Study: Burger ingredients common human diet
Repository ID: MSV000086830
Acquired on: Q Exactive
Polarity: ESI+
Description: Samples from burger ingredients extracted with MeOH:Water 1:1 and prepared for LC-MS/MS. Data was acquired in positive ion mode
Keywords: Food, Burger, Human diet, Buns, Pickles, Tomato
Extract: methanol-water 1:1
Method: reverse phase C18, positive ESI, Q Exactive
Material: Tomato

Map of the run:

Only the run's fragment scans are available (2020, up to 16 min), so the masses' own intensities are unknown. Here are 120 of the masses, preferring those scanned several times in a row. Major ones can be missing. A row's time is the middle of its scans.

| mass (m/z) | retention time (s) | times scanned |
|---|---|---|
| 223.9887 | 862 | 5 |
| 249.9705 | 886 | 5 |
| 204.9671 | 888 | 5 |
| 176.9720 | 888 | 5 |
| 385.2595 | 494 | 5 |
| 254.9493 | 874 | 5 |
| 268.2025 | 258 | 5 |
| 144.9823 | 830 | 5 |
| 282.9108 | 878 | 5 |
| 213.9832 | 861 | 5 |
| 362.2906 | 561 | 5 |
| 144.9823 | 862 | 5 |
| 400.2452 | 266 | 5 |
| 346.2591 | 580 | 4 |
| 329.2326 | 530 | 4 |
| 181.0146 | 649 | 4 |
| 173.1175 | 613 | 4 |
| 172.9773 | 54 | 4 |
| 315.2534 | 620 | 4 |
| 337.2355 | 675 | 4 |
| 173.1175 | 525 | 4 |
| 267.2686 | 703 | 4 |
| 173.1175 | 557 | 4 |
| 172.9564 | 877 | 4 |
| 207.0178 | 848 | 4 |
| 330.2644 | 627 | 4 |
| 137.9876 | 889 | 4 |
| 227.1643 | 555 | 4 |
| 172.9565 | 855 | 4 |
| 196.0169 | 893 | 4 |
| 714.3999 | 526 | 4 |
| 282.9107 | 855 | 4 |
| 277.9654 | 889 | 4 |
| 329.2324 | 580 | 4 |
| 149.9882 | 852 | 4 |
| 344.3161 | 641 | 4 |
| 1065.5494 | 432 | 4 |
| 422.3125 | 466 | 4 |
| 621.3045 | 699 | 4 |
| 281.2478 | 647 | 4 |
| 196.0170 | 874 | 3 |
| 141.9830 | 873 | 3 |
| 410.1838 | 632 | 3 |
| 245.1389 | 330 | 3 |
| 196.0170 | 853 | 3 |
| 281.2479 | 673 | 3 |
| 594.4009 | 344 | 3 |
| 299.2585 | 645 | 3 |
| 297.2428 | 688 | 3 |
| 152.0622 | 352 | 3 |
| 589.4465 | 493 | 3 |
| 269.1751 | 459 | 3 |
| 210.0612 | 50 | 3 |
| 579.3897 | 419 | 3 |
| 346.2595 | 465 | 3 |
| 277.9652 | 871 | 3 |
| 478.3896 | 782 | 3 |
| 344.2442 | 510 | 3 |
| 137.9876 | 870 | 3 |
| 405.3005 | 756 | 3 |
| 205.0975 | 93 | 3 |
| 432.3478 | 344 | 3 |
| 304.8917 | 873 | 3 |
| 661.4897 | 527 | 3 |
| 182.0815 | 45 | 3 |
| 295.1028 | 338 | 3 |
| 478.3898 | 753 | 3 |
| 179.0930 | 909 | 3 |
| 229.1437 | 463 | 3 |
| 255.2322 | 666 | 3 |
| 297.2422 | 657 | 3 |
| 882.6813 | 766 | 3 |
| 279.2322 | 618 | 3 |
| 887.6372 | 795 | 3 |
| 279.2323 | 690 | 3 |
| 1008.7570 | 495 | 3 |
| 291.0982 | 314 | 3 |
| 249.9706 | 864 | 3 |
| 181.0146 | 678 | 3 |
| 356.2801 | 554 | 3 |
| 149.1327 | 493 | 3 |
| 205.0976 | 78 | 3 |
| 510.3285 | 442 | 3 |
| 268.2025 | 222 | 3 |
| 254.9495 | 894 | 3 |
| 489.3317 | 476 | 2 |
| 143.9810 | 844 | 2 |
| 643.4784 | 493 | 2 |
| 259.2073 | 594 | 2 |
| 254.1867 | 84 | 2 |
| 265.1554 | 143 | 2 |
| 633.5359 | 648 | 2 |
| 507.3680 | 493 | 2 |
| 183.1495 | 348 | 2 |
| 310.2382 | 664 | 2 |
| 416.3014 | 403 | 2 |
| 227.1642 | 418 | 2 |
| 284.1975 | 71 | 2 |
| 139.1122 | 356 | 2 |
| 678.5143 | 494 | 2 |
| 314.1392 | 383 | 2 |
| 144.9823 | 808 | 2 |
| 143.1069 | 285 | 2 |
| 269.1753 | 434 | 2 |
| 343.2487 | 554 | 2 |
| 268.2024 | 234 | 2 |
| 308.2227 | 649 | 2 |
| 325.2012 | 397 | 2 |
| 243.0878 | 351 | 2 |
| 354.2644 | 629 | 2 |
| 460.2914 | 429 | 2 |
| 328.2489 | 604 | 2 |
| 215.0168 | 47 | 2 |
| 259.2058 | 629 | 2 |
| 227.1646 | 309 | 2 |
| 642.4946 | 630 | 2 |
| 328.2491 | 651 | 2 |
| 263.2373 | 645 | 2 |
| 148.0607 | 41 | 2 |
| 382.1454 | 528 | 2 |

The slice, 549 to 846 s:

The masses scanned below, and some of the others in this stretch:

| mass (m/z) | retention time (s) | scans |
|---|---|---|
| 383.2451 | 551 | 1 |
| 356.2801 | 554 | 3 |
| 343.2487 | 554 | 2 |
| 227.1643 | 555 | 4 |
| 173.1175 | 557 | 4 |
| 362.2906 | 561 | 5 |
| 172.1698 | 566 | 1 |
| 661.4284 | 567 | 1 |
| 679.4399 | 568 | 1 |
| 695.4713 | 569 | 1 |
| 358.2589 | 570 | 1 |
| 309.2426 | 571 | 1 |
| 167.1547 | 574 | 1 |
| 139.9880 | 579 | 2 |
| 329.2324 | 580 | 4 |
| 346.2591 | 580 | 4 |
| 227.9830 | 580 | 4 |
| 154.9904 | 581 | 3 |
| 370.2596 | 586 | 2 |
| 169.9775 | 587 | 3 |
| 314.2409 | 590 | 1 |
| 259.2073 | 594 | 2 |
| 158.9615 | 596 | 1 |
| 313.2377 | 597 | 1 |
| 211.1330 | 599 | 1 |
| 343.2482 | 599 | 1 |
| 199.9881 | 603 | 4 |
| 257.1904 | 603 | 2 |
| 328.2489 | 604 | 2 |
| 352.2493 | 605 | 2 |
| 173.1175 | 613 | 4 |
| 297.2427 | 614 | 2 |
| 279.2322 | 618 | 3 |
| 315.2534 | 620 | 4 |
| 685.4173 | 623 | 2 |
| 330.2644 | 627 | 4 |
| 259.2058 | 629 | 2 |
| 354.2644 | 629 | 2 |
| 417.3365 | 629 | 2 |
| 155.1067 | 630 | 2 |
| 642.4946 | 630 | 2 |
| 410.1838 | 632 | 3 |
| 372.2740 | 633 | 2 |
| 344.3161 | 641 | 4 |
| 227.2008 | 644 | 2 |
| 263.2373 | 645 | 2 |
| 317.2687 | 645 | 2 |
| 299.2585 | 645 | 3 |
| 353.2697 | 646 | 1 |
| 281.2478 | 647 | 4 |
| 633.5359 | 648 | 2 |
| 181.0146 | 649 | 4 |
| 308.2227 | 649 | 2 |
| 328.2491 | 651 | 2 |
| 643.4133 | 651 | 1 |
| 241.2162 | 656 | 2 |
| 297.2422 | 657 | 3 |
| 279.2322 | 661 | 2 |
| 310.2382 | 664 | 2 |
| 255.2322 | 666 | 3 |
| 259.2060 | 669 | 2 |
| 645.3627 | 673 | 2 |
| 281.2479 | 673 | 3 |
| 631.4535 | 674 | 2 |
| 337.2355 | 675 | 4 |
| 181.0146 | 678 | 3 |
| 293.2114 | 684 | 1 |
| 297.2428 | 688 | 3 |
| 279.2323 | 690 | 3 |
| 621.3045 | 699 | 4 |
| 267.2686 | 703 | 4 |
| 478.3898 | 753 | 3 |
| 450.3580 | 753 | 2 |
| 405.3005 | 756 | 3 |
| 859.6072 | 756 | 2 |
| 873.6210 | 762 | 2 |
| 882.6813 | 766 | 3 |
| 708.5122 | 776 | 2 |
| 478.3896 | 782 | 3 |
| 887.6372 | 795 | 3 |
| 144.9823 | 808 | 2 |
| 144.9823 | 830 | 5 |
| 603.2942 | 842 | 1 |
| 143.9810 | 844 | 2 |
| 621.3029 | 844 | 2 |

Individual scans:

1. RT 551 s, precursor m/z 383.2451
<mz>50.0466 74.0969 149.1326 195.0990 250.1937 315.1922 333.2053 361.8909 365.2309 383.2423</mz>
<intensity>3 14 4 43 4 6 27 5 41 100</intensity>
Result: Small ions: 149.1326 C11H17+, 74.0969 C4H12N+.

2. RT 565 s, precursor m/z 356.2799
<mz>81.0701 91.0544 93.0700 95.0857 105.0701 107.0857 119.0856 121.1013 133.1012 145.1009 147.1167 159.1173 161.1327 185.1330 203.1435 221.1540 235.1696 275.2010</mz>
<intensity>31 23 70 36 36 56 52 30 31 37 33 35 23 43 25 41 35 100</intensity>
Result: C20H38NO4+; most likely C20H34O4 as [M+NH4]+. No structure assigned.
Peak assignments:
- 81.0701 = C6H9+
- 91.0544 = C7H7+
- 93.0700 = C7H9+
- 95.0857 = C7H11+
- 105.0701 = C8H9+
- 107.0857 = C8H11+
- 119.0856 = C9H11+
- 133.1012 = C10H13+
- 145.1009 = C11H13+
- 147.1167 = C11H15+
- 159.1173 = C12H15+
- 161.1327 = C12H17+
- 185.1330 = C14H17+
- 275.2010 = C18H27O2+

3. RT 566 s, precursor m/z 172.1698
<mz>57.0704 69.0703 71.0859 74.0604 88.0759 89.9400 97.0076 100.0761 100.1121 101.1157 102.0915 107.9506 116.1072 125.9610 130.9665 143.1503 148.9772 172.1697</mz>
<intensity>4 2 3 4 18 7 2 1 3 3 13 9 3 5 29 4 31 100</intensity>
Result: C10H22NO+; most likely C10H21NO as [M+H]+. No structure assigned.

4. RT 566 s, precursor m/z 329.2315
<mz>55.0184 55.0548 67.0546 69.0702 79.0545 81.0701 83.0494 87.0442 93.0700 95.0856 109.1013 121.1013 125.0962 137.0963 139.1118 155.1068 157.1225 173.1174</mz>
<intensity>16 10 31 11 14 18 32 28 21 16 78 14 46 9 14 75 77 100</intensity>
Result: C18H33O5+; most likely C18H32O5 as [M+H]+. No structure assigned.
Peak assignments:
- 55.0184 = C3H3O+
- 55.0548 = C4H7+
- 67.0546 = C5H7+
- 69.0702 = C5H9+
- 79.0545 = C6H7+
- 81.0701 = C6H9+
- 83.0494 = C5H7O+
- 87.0442 = C4H7O2+
- 93.0700 = C7H9+
- 95.0856 = C7H11+
- 109.1013 = C8H13+
- 125.0962 = C8H13O+
- 137.0963 = C9H13O+ (loss of C9H20O4)
- 139.1118 = C9H15O+ (loss of C9H18O4)
- 155.1068 = C9H15O2+ (loss of C9H18O3)
- 157.1225 = C9H17O2+ (loss of C9H16O3)
- 173.1174 = C9H17O3+ (loss of C9H16O2)

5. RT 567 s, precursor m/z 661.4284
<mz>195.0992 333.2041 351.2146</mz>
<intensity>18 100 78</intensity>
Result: Ranked ion formulas (unconfirmed): C36H62NaO9+, score 0.39.

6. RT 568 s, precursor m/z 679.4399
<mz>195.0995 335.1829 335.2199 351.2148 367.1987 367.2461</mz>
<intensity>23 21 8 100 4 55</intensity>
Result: No annotation.

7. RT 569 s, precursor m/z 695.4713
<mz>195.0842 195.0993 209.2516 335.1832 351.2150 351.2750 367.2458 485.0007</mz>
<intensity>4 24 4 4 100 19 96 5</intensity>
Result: Ranked ion formulas (unconfirmed): C37H68NaO10+, score 0.51. The first would be C37H68O10 as [M+Na]+. Assuming C37H68NaO10+: peaks explained: 367.2458 C19H36NaO5+, 351.2750 C18H39O6+, 351.2150 C18H32NaO5+, 335.1832 C17H28NaO5+, 195.0993 C9H16NaO3+.

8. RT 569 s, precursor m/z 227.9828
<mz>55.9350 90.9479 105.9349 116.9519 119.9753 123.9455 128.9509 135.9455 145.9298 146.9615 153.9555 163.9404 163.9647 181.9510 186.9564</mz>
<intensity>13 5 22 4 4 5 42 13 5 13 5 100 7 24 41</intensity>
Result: Likely inorganic or metal-containing ion.

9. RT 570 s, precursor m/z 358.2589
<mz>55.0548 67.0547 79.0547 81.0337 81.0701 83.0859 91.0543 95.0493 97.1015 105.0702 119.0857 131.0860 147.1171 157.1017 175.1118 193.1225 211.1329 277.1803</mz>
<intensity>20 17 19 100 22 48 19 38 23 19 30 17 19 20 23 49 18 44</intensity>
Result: Tentative composition C19H36NO5+. A better scan would help confirm this.
Peak assignments:
- 55.0548 = C4H7+
- 67.0547 = C5H7+
- 79.0547 = C6H7+
- 81.0337 = C5H5O+
- 81.0701 = C6H9+
- 83.0859 = C6H11+
- 91.0543 = C7H7+
- 95.0493 = C6H7O+
- 97.1015 = C7H13+
- 105.0702 = C8H9+
- 119.0857 = C9H11+
- 131.0860 = C10H11+
- 147.1171 = C11H15+
- 157.1017 = C12H13+
- 175.1118 = C12H15O+
- 193.1225 = C12H17O2+
- 211.1329 = C12H19O3+ (loss of C7H17NO2)
- 277.1803 = C17H25O3+

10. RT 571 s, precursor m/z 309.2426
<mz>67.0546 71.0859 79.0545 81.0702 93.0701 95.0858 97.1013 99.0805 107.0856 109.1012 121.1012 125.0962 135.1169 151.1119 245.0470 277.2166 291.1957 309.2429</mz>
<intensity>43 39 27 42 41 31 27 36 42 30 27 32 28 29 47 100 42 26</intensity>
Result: A weak lead: FA 18:3;O methyl ester, C19H32O3, [M+H]+.
Peak assignments:
- 67.0546 = C5H7+
- 71.0859 = C5H11+
- 79.0545 = C6H7+
- 81.0702 = C6H9+
- 93.0701 = C7H9+
- 95.0858 = C7H11+
- 97.1013 = C7H13+
- 99.0805 = C6H11O+
- 107.0856 = C8H11+
- 109.1012 = C8H13+
- 125.0962 = C8H13O+ (loss of C11H20O2)
- 135.1169 = C10H15+ (loss of C9H18O3)
- 151.1119 = C10H15O+ (loss of C9H18O2)
- 277.2166 = C18H29O2+ (loss of CH4O)
- 309.2429 = C19H33O3+ (precursor)

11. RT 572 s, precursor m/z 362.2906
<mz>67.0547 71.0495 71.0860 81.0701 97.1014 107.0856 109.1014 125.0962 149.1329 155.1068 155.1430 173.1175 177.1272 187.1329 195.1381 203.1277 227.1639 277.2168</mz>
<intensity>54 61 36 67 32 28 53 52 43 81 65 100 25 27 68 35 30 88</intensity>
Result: A weak lead: FA 19:1;O3, C19H36O5, [M+NH4]+.
Peak assignments:
- 67.0547 = C5H7+
- 71.0495 = C4H7O+
- 71.0860 = C5H11+
- 81.0701 = C6H9+
- 97.1014 = C7H13+
- 107.0856 = C8H11+
- 109.1014 = C8H13+
- 125.0962 = C8H13O+
- 149.1329 = C11H17+
- 155.1068 = C9H15O2+
- 155.1430 = C10H19O+
- 173.1175 = C9H17O3+ (loss of C10H23NO2)
- 177.1272 = C12H17O+
- 187.1329 = C10H19O3+ (loss of C9H21NO2)
- 195.1381 = C12H19O2+
- 203.1277 = C10H19O4+ (loss of C9H21NO)
- 277.2168 = C18H29O2+

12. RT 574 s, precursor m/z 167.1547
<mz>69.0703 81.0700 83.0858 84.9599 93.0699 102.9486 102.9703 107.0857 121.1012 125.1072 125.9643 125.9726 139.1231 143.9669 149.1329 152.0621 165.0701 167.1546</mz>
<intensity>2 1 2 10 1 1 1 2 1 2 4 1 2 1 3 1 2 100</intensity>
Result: Tentative composition C10H19N2+. The call may need more than this one scan.

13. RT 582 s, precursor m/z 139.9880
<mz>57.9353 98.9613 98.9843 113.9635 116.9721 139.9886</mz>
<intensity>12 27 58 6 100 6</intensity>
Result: Likely inorganic or metal-containing ion.

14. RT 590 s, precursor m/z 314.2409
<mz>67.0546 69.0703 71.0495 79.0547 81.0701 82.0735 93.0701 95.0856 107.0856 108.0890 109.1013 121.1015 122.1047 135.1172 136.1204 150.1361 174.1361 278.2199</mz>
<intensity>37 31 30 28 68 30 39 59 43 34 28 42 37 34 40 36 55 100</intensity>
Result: Composition C18H33O4+; not identified further. What was isolated is the M+1 isotope of that ion.

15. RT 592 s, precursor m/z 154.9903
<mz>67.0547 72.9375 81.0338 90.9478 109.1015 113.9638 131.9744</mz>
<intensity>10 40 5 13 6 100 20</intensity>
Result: Likely inorganic or metal-containing ion.

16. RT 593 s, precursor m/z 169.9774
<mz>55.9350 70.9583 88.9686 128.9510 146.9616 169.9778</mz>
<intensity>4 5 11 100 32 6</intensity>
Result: Likely inorganic or metal-containing ion.

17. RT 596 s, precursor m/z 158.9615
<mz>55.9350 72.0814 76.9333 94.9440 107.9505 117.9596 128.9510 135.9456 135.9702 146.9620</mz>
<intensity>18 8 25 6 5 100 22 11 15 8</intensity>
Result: Likely salt cluster ion.

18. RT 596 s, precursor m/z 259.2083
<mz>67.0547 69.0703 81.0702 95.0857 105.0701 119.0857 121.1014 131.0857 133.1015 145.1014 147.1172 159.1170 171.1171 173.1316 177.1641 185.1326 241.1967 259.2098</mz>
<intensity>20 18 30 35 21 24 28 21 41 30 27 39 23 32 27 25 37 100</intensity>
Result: Mass differences fit H2O to 241.1967. Small ions: 69.0703 C5H9+.

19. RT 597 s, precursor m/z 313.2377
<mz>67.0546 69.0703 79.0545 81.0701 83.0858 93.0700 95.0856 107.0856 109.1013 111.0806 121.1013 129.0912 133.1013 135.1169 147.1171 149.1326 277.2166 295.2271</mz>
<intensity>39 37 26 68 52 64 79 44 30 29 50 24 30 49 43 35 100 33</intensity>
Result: A weak lead: FA 18:1;O3, C18H34O5, [M+H-H2O]+.
Peak assignments:
- 67.0546 = C5H7+
- 69.0703 = C5H9+
- 79.0545 = C6H7+
- 81.0701 = C6H9+
- 83.0858 = C6H11+
- 93.0700 = C7H9+
- 95.0856 = C7H11+
- 107.0856 = C8H11+
- 109.1013 = C8H13+
- 111.0806 = C7H11O+
- 129.0912 = C7H13O2+ (loss of C11H20O2)
- 133.1013 = C10H13+
- 135.1169 = C10H15+ (loss of C8H18O4)
- 147.1171 = C11H15+
- 149.1326 = C11H17+ (loss of C7H16O4)
- 277.2166 = C18H29O2+ (loss of 2 H2O)
- 295.2271 = C18H31O3+ (loss of H2O)

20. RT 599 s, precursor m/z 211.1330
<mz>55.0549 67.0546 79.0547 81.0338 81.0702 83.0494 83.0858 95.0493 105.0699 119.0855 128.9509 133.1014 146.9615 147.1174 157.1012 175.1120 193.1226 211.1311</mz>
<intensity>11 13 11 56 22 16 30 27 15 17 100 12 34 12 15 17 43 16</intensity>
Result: C12H19O3+; most likely C12H18O3 as [M+H]+. No structure assigned.
Peak assignments:
- 55.0549 = C4H7+ (loss of C8H12O3)
- 67.0546 = C5H7+ (loss of C7H12O3)
- 79.0547 = C6H7+ (loss of C6H12O3)
- 81.0338 = C5H5O+ (loss of C7H14O2)
- 81.0702 = C6H9+ (loss of C6H10O3)
- 83.0494 = C5H7O+ (loss of C7H12O2)
- 83.0858 = C6H11+ (loss of C6H8O3)
- 95.0493 = C6H7O+ (loss of C6H12O2)
- 105.0699 = C8H9+ (loss of C4H10O3)
- 119.0855 = C9H11+ (loss of C3H8O3)
- 133.1014 = C10H13+ (loss of C2H6O3)
- 147.1174 = C11H15+ (loss of CH2O2 + H2O)
- 157.1012 = C12H13+ (loss of 3 H2O)
- 175.1120 = C12H15O+ (loss of 2 H2O)
- 193.1226 = C12H17O2+ (loss of H2O)
- 211.1311 = C12H19O3+ (precursor)
Ranked candidates for C12H18O3 [M+H]+:
- 0.38 2-furan-octanoic acid, O=C(O)CCCCCCCc1ccco1
- 0.62 none of these

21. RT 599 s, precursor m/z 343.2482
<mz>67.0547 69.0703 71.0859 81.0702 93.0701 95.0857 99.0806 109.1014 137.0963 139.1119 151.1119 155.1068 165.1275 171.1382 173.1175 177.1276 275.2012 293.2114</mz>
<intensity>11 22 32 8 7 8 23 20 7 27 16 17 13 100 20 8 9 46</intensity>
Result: A weak lead: FA 18:2;O3 methyl ester, C19H34O5, [M+H]+.
Peak assignments:
- 67.0547 = C5H7+
- 69.0703 = C5H9+
- 71.0859 = C5H11+
- 81.0702 = C6H9+
- 93.0701 = C7H9+
- 95.0857 = C7H11+
- 99.0806 = C6H11O+
- 109.1014 = C8H13+
- 137.0963 = C9H13O+
- 139.1119 = C9H15O+
- 151.1119 = C10H15O+ (loss of C9H20O4)
- 155.1068 = C9H15O2+ (loss of C10H20O3)
- 165.1275 = C11H17O+ (loss of C8H18O4)
- 171.1382 = C10H19O2+ (loss of C9H16O3)
- 173.1175 = C9H17O3+ (loss of C10H18O2)
- 177.1276 = C12H17O+
- 275.2012 = C18H27O2+
- 293.2114 = C18H29O3+

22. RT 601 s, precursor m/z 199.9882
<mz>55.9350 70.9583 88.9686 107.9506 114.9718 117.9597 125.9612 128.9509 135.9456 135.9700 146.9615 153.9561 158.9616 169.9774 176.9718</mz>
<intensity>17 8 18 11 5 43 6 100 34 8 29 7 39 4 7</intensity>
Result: Likely inorganic or metal-containing ion.

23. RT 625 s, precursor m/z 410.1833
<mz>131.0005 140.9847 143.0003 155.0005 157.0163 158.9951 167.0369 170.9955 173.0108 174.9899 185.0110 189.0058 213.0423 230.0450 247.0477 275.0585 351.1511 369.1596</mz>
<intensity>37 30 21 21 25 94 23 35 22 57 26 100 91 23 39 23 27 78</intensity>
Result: Likely metal adduct ion.

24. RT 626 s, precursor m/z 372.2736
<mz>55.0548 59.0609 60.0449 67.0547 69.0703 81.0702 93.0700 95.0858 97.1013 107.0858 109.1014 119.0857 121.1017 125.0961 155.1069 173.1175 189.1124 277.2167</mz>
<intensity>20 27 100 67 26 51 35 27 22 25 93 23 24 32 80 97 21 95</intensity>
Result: Tentative composition C20H38NO5+. A better scan would help confirm this.
Peak assignments:
- 55.0548 = C4H7+
- 60.0449 = C2H6NO+
- 67.0547 = C5H7+
- 69.0703 = C5H9+
- 81.0702 = C6H9+
- 93.0700 = C7H9+
- 95.0858 = C7H11+
- 97.1013 = C7H13+
- 107.0858 = C8H11+
- 109.1014 = C8H13+
- 119.0857 = C9H11+
- 125.0961 = C8H13O+
- 155.1069 = C9H15O2+
- 173.1175 = C9H17O3+ (loss of C11H21NO2)
- 189.1124 = C9H17O4+ (loss of C11H21NO)
- 277.2167 = C18H29O2+

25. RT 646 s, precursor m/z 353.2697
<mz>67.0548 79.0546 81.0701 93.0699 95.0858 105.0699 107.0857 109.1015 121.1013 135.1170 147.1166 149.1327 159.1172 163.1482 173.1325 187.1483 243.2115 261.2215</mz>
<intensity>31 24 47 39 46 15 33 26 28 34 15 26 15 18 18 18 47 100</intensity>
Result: A weak lead: MG 18:3, C21H36O4, [M+H]+.
Peak assignments:
- 67.0548 = C5H7+
- 79.0546 = C6H7+
- 81.0701 = C6H9+
- 93.0699 = C7H9+
- 95.0858 = C7H11+
- 105.0699 = C8H9+
- 107.0857 = C8H11+
- 109.1015 = C8H13+
- 135.1170 = C10H15+
- 147.1166 = C11H15+
- 149.1327 = C11H17+
- 159.1172 = C12H15+
- 163.1482 = C12H19+ (loss of C9H18O4)
- 173.1325 = C13H17+
- 187.1483 = C14H19+
- 243.2115 = C18H27+
- 261.2215 = C18H29O+ (loss of C3H8O3)

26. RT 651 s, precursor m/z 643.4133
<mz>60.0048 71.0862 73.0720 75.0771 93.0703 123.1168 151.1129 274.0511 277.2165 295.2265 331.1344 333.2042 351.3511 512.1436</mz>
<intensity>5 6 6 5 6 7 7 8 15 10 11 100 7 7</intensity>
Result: Small ions: 123.1168 C9H15+, 93.0703 C7H9+.

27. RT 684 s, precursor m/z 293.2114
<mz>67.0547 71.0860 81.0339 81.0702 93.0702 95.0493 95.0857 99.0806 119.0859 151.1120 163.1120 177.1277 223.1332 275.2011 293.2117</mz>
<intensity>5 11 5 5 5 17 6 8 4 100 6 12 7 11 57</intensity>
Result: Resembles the [M+H]+ spectrum of FA 18:3;O (m/z 295.2268); the precursor differs by -H2. So [M+H]+ of C18H28O3. The link is tentative.
Peak assignments:
- 67.0547 = C5H7+
- 71.0860 = C5H11+
- 81.0339 = C5H5O+
- 81.0702 = C6H9+
- 93.0702 = C7H9+
- 95.0493 = C6H7O+ (loss of C12H22O2)
- 95.0857 = C7H11+ (loss of C11H18O3)
- 99.0806 = C6H11O+ (loss of C12H18O2)
- 119.0859 = C9H11+ (loss of C9H18O3)
- 151.1120 = C10H15O+ (loss of C8H14O2)
- 163.1120 = C11H15O+ (loss of C7H14O2)
- 177.1277 = C12H17O+ (loss of C6H12O2)
- 275.2011 = C18H27O2+ (loss of H2O)
- 293.2117 = C18H29O3+ (precursor)

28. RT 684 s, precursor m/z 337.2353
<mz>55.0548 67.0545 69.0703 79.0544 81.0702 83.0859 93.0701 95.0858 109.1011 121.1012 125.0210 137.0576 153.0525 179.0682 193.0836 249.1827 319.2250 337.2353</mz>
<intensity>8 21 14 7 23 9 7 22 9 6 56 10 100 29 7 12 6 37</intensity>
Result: Composition C18H34NaO4+; not identified further. This ion alone may not settle the call.
Peak assignments:
- 55.0548 = C4H7+
- 67.0545 = C5H7+
- 69.0703 = C5H9+
- 79.0544 = C6H7+
- 81.0702 = C6H9+
- 83.0859 = C6H11+
- 93.0701 = C7H9+
- 95.0858 = C7H11+
- 109.1011 = C8H13+
- 125.0210 = C4H6NaO3+
- 137.0576 = C6H10NaO2+
- 153.0525 = C6H10NaO3+ (loss of C12H24O)
- 179.0682 = C8H12NaO3+ (loss of C10H22O)
- 193.0836 = C9H14NaO3+ (loss of C9H20O)
- 249.1827 = C14H26NaO2+ (loss of C4H8O2)
- 319.2250 = C18H32NaO3+ (loss of H2O)
- 337.2353 = C18H34NaO4+ (precursor)

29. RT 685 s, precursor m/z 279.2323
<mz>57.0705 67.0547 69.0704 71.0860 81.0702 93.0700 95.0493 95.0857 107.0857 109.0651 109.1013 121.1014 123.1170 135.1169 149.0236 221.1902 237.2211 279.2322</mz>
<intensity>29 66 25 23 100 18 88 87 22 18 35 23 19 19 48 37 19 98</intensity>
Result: Composition C18H31O2+; not identified further.
Peak assignments:
- 57.0705 = C4H9+
- 67.0547 = C5H7+
- 69.0704 = C5H9+
- 71.0860 = C5H11+
- 81.0702 = C6H9+ (loss of C12H22O2)
- 93.0700 = C7H9+ (loss of C11H22O2)
- 95.0493 = C6H7O+ (loss of C12H24O)
- 95.0857 = C7H11+ (loss of C11H20O2)
- 107.0857 = C8H11+ (loss of C10H20O2)
- 109.0651 = C7H9O+ (loss of C11H22O)
- 109.1013 = C8H13+ (loss of C10H18O2)
- 123.1170 = C9H15+ (loss of C9H16O2)
- 135.1169 = C10H15+ (loss of C8H16O2)
- 221.1902 = C15H25O+ (loss of C3H6O)
- 237.2211 = C16H29O+ (loss of C2H2O)
- 279.2322 = C18H31O2+ (precursor)

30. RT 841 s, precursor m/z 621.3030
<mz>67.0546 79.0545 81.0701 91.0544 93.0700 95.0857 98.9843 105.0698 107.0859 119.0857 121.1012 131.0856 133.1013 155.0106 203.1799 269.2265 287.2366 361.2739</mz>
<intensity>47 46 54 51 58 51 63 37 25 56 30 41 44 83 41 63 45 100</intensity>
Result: Lipid LPI 20:4 (C29H49O12P, [M+H]+); chains and positions are not fixed.
Peak assignments:
- 67.0546 = C5H7+
- 79.0545 = C6H7+
- 81.0701 = C6H9+
- 91.0544 = C7H7+
- 93.0700 = C7H9+
- 95.0857 = C7H11+
- 98.9843 = H4O4P+
- 105.0698 = C8H9+
- 107.0859 = C8H11+
- 119.0857 = C9H11+
- 131.0856 = C10H11+
- 133.1013 = C10H13+
- 155.0106 = C3H8O5P+
- 203.1799 = C15H23+
- 269.2265 = C20H29+
- 287.2366 = C20H31O+
- 361.2739 = C23H37O3+

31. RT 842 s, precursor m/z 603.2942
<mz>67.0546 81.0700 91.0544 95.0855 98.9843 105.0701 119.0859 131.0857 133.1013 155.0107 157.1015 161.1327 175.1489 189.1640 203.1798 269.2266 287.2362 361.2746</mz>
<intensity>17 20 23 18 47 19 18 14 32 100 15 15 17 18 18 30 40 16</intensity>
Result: Comes out with scan 30, and the two masses fit one molecule, C29H49O12P, as [M+H]+ there and [M+H-H2O]+ here. That would make the ion C29H48O11P+.
Peak assignments:
- 67.0546 = C5H7+
- 81.0700 = C6H9+
- 91.0544 = C7H7+
- 95.0855 = C7H11+
- 98.9843 = H4O4P+
- 105.0701 = C8H9+
- 119.0859 = C9H11+
- 131.0857 = C10H11+
- 133.1013 = C10H13+
- 155.0107 = C3H8O5P+
- 157.1015 = C12H13+
- 161.1327 = C12H17+
- 175.1489 = C13H19+
- 189.1640 = C14H21+
- 203.1798 = C15H23+
- 269.2266 = C20H29+
- 361.2746 = C23H37O3+

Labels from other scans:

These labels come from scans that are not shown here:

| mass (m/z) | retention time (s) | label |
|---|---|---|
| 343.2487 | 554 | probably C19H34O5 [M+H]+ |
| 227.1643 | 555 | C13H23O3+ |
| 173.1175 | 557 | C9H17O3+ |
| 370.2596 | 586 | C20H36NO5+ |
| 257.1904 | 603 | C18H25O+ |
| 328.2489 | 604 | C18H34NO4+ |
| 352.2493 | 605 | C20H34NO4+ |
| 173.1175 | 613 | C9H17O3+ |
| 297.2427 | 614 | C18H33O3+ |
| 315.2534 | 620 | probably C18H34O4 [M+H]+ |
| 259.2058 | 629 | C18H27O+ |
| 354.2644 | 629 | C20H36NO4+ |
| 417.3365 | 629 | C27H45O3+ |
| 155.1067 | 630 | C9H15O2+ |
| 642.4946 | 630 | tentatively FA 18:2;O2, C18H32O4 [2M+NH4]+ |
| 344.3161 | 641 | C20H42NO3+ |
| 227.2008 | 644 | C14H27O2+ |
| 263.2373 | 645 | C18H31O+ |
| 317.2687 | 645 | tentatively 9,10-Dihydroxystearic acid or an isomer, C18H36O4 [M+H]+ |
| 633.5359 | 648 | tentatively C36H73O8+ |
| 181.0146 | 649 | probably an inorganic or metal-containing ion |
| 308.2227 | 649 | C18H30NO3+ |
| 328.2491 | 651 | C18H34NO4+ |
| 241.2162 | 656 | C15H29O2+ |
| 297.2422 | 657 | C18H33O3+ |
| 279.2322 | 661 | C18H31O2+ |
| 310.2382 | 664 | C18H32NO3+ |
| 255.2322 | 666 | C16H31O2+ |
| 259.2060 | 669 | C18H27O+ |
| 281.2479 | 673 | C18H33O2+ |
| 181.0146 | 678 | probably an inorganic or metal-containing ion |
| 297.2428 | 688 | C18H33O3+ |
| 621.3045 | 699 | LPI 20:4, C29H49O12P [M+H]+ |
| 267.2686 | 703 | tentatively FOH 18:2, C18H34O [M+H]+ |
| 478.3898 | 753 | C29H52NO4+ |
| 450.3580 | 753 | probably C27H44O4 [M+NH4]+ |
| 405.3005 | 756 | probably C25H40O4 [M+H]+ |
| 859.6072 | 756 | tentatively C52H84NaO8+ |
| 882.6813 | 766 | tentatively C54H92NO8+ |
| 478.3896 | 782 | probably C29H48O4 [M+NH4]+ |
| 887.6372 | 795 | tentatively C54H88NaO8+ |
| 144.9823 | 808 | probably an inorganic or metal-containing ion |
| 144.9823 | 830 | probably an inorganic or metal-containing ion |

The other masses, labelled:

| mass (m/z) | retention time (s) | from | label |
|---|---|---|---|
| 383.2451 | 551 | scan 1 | unassigned |
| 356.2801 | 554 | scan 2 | probably C20H34O4 [M+NH4]+ |
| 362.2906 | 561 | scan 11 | tentatively FA 19:1;O3, C19H36O5 [M+NH4]+ |
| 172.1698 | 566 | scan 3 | probably C10H21NO [M+H]+ |
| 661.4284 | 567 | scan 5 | unassigned |
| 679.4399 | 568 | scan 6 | unassigned |
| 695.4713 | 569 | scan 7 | unassigned |
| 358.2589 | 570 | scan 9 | tentatively C19H36NO5+ |
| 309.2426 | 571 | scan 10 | tentatively FA 18:3;O methyl ester, C19H32O3 [M+H]+ |
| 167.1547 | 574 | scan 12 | tentatively C10H19N2+ |
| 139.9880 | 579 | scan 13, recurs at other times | probably an inorganic or metal-containing ion (perhaps background, or a peak's tail) |
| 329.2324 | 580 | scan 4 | probably C18H32O5 [M+H]+ |
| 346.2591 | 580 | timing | probably [M+NH4]+ of the molecule that gives 329.2324 (C18H32O5) |
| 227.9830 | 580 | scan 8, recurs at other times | probably an inorganic or metal-containing ion (perhaps background, or a peak's tail) |
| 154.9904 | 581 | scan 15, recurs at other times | probably an inorganic or metal-containing ion (perhaps background, or a peak's tail) |
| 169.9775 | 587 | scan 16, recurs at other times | probably an inorganic or metal-containing ion (perhaps background, or a peak's tail) |
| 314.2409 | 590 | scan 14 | perhaps an isotope peak of C18H33O4+ |
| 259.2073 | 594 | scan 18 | unassigned |
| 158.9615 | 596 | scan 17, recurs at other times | probably a salt cluster ion (perhaps background, or a peak's tail) |
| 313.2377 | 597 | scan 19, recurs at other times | tentatively FA 18:1;O3, C18H34O5 [M+H-H2O]+ (perhaps background, or a peak's tail) |
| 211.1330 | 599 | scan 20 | probably C12H18O3 [M+H]+ |
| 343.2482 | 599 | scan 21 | tentatively FA 18:2;O3 methyl ester, C19H34O5 [M+H]+ |
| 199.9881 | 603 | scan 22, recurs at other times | probably an inorganic or metal-containing ion (perhaps background, or a peak's tail) |
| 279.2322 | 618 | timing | probably [M+H-2H2O]+ of the molecule that gives 315.2534 (C18H34O4) |
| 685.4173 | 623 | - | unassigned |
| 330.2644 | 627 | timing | probably [M+NH4]+ of the molecule that gives 642.4946 (tentatively FA 18:2;O2) |
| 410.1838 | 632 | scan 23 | probably a metal adduct ion |
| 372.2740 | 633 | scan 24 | tentatively C20H38NO5+ |
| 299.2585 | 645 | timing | probably [M+H-H2O]+ of the molecule that gives 317.2687 (tentatively 9,10-Dihydroxystearic acid or an isomer) |
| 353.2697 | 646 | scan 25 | tentatively MG 18:3, C21H36O4 [M+H]+ |
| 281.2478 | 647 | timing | probably [M+H-2H2O]+ of the molecule that gives 317.2687 (tentatively 9,10-Dihydroxystearic acid or an isomer) |
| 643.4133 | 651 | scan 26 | unassigned |
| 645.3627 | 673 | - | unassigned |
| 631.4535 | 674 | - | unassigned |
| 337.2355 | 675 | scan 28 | probably C18H34NaO4+ |
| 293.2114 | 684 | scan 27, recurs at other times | probably C18H28O3 [M+H]+ (perhaps background, or a peak's tail) |
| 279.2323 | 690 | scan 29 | C18H31O2+ |
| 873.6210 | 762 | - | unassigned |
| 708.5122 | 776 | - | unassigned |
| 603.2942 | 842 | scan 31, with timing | probably [M+H-H2O]+ of the molecule that gives 621.3029 (LPI 20:4) |
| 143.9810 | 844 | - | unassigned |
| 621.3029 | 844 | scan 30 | LPI 20:4, C29H49O12P [M+H]+ |

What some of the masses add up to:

- At 580 s, 2 masses probably come from one molecule, C18H32O5: 329.2324 [M+H]+ and 346.2591 [M+NH4]+.
- At 620 s, 2 masses probably come from one molecule, C18H34O4: 315.2534 [M+H]+ and 279.2322 [M+H-2H2O]+.
- At 630 s, 2 masses probably come from one molecule, tentatively FA 18:2;O2 (C18H32O4): 642.4946 [2M+NH4]+ and 330.2644 [M+NH4]+.
- At 645 s, 3 masses probably come from one molecule, tentatively 9,10-Dihydroxystearic acid or an isomer (C18H36O4): 317.2687 [M+H]+, 299.2585 [M+H-H2O]+ and 281.2478 [M+H-2H2O]+.
- At 844 s, 2 masses probably come from one molecule, LPI 20:4 (C29H49O12P): 621.3029 [M+H]+ and 603.2942 [M+H-H2O]+.